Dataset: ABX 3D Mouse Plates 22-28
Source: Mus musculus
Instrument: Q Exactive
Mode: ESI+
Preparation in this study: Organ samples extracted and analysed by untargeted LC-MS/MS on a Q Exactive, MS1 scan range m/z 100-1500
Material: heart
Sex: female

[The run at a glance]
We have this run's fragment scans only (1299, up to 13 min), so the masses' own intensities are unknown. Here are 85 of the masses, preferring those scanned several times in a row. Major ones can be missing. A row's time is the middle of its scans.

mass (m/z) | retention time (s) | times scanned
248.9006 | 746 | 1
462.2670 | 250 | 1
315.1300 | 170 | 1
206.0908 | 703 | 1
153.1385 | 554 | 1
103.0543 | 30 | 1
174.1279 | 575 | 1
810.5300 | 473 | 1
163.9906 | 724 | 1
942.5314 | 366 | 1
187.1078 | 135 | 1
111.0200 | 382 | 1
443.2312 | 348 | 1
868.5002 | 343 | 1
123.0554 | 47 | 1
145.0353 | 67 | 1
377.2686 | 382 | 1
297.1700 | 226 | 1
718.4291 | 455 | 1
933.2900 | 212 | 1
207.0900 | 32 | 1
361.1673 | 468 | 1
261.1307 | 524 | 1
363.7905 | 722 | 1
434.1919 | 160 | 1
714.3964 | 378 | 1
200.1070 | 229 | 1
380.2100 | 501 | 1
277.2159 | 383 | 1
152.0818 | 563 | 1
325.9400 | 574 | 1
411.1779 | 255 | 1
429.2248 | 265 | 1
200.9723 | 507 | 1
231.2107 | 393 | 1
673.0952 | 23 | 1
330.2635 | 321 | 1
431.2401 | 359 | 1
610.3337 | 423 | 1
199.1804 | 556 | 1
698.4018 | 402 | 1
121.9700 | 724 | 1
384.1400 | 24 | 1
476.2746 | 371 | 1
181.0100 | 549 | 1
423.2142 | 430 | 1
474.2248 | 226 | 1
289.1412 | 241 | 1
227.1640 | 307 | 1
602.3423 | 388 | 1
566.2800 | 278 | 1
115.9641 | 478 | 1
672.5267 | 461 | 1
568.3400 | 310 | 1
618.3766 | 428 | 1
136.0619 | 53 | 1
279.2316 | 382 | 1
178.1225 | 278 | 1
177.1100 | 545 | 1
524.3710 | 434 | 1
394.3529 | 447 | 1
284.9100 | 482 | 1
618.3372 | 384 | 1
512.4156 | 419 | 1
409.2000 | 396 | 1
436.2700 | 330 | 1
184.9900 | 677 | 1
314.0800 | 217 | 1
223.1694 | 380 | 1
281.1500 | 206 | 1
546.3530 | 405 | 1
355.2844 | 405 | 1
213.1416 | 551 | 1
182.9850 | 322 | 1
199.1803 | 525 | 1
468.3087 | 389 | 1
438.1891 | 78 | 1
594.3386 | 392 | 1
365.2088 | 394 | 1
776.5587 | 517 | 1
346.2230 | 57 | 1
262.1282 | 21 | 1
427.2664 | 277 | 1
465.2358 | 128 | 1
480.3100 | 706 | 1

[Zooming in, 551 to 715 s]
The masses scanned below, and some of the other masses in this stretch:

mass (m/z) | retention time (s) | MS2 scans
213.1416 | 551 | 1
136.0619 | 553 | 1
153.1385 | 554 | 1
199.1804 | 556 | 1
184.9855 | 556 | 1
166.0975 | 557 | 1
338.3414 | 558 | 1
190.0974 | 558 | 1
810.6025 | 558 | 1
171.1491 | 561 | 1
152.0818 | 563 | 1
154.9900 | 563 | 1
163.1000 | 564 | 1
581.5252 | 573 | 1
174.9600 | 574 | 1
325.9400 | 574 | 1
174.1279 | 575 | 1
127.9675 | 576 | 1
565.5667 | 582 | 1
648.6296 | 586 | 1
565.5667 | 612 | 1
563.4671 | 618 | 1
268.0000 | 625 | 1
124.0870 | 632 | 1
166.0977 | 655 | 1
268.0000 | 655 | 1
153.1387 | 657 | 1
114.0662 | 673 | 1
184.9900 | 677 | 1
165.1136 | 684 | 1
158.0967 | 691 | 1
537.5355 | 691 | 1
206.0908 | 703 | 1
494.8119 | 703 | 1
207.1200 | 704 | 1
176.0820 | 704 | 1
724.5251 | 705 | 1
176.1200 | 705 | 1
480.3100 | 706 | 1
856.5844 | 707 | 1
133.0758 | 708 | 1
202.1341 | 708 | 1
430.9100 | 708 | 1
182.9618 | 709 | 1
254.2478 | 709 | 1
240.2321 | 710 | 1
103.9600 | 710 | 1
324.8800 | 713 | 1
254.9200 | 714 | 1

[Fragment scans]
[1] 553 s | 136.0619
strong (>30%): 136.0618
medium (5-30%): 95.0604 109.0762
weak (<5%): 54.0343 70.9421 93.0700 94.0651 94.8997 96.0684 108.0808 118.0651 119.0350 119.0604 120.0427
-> The ion is C5H6N5+.

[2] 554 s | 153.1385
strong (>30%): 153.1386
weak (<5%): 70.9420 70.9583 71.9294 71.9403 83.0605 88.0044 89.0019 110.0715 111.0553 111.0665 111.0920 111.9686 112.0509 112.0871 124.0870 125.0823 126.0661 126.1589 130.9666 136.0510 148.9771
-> The ion is C9H17N2+. This ion alone may not settle the call.

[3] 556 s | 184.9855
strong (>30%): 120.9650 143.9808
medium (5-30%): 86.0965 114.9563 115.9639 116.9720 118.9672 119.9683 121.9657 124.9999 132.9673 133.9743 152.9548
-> Reads as inorganic or metal-containing ion.

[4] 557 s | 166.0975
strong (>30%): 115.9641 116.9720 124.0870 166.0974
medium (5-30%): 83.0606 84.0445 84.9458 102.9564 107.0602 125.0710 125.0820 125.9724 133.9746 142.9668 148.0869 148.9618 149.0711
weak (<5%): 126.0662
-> The ion is C8H12N3O+. This scan alone may not settle the call.

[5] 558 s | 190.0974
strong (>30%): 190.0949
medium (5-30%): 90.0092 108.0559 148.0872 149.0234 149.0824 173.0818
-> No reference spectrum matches. No confident formula. Neutral losses: C2H2O to 148.0872. Low-mass fragments fit 149.0824 C7H9N4+, 148.0872 C8H10N3+.

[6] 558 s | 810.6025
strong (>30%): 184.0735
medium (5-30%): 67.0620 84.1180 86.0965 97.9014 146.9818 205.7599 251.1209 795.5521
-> Ion C46H85NO8P+, likely [M+H]+ of C46H84NO8P; structure open. Likely class: Glycerophospholipids. This scan alone may not settle the call.
Annotated peaks:
- 86.0965 = C5H12N+
- 184.0735 = C5H15NO4P+

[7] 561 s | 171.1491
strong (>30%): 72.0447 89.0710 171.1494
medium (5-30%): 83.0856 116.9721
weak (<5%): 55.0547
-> [M+H]+ of C9H18N2O; best candidate, uncertain: 3-Cyclohexyl-1,1-dimethylurea, CN(C)C(=O)NC1CCCCC1.
Annotated peaks:
- 55.0547 = C4H7+ loss of C5H12N2O
- 72.0447 = C3H6NO+ loss of C6H13N
- 83.0856 = C6H11+ loss of C3H8N2O
- 89.0710 = C3H9N2O+ loss of C6H10
- 171.1494 = C9H19N2O+ (precursor)
Possible structures for C9H18N2O [M+H]+ (probability):
- 3-Cyclohexyl-1,1-dimethylurea, CN(C)C(=O)NC1CCCCC1: 0.58
- none of these: 0.42

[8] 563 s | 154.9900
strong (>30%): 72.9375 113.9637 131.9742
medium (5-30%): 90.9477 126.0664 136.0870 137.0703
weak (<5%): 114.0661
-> Reads as inorganic or metal-containing ion.

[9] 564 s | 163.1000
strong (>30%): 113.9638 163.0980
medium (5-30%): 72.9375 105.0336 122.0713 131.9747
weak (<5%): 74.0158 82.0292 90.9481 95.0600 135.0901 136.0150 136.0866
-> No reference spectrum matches. No confident formula.

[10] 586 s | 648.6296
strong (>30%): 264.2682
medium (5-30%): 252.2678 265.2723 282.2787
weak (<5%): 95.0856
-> ceramide; Cer 18:1;O2/24:1; C42H81NO3; [M+H]+.
Annotated peaks:
- 95.0856 = C7H11+
- 252.2678 = C17H34N+
- 264.2682 = C18H34N+
- 282.2787 = C18H36NO+

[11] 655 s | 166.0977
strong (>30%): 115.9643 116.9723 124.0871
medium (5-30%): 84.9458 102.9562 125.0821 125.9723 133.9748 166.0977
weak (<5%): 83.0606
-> The ion is C8H12N3O+. This scan alone may not settle the call. Some main peaks are unassigned, so the spectrum may be mixed.

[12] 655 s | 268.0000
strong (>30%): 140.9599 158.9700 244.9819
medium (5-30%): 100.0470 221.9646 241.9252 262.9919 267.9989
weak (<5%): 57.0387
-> Reads as inorganic or metal-containing ion.

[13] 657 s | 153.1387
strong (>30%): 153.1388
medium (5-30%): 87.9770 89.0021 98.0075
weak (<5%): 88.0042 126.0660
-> Best ion formula, uncertain: C9H17N2+. This scan alone may not settle the call.

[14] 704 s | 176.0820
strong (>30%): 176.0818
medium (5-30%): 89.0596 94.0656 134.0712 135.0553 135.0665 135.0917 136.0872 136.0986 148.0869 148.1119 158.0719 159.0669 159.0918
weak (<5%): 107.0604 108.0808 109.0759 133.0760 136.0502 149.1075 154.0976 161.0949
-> The ion is C9H10N3O+.
Annotated peaks:
- 94.0656 = C6H8N+ loss of C3H2N2O
- 107.0604 = C6H7N2+ loss of C3H3NO
- 108.0808 = C7H10N+ loss of C2N2O
- 109.0759 = C6H9N2+ loss of C3HNO
- 133.0760 = C8H9N2+ loss of HNCO
- 134.0712 = C7H8N3+ loss of C2H2O
- 135.0553 = C7H7N2O+ loss of C2H3N
- 136.0502 = C6H6N3O+ loss of C3H4
- 148.0869 = C8H10N3+ loss of CO
- 158.0719 = C9H8N3+ loss of H2O
- 176.0818 = C9H10N3O+ (precursor)

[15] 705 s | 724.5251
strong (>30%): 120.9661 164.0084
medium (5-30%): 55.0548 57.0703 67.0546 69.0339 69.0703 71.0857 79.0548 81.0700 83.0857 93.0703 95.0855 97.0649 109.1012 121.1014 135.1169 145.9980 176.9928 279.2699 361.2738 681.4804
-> Best ion formula, uncertain: C41H75NO7P+. This scan alone may not settle the call.

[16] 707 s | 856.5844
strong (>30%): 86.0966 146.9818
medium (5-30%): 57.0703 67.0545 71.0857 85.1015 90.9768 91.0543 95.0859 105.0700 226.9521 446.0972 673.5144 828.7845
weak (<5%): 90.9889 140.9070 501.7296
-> Likely the lipid PC 40:6 (C48H84NO8P, [M+Na]+).
Annotated peaks:
- 57.0703 = C4H9+
- 67.0545 = C5H7+
- 71.0857 = C5H11+
- 85.1015 = C6H13+
- 86.0966 = C5H12N+
- 91.0543 = C7H7+
- 95.0859 = C7H11+
- 105.0700 = C8H9+
- 146.9818 = C2H5NaO4P+

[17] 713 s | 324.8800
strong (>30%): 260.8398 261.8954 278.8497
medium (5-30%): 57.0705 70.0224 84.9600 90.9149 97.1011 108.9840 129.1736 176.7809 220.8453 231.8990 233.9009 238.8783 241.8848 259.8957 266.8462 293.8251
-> Reads as inorganic or metal-containing ion.

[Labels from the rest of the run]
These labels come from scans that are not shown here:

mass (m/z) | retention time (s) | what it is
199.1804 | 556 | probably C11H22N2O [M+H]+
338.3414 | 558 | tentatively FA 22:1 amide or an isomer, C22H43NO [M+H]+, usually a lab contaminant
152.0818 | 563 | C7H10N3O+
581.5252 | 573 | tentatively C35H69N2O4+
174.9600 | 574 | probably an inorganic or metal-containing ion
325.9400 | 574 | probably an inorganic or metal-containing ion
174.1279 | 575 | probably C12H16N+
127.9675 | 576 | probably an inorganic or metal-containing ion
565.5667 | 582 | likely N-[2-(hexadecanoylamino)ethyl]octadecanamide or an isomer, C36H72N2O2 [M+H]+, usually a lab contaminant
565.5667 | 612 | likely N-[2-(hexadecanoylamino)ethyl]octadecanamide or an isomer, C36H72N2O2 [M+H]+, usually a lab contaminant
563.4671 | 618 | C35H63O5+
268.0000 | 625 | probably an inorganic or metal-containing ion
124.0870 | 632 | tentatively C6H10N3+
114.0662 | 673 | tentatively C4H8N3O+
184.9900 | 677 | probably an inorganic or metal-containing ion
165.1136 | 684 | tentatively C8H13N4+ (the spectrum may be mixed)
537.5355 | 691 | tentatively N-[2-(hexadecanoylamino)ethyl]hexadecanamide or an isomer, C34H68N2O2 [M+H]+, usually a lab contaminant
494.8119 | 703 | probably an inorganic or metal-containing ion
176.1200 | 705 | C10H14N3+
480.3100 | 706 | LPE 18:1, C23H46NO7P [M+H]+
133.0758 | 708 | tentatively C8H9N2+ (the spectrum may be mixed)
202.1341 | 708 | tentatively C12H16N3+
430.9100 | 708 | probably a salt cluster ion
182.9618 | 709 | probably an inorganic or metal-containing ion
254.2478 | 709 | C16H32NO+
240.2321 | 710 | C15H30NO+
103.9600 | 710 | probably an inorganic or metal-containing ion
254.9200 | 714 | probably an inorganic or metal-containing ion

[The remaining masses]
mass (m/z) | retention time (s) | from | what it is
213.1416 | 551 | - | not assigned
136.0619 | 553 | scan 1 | probably C5H6N5+
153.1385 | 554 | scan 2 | probably C9H17N2+
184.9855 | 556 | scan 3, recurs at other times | probably an inorganic or metal-containing ion (perhaps background, or a peak's tail)
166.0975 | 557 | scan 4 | probably C8H12N3O+
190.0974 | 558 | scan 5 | not assigned
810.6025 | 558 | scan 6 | probably C46H84NO8P [M+H]+
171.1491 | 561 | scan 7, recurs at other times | tentatively 3-Cyclohexyl-1,1-dimethylurea, C9H18N2O [M+H]+ (perhaps background, or a peak's tail)
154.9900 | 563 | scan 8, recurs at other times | probably an inorganic or metal-containing ion (perhaps background, or a peak's tail)
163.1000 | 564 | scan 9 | not assigned
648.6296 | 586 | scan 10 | Cer 18:1;O2/24:1, C42H81NO3 [M+H]+
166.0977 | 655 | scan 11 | probably C8H12N3O+ (the spectrum may be mixed)
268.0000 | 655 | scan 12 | probably an inorganic or metal-containing ion
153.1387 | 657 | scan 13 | tentatively C9H17N2+
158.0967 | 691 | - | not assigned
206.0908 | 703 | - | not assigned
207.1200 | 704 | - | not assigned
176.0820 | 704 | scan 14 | C9H10N3O+
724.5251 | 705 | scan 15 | tentatively C41H75NO7P+
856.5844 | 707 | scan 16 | likely PC 40:6, C48H84NO8P [M+Na]+
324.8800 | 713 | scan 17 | probably an inorganic or metal-containing ion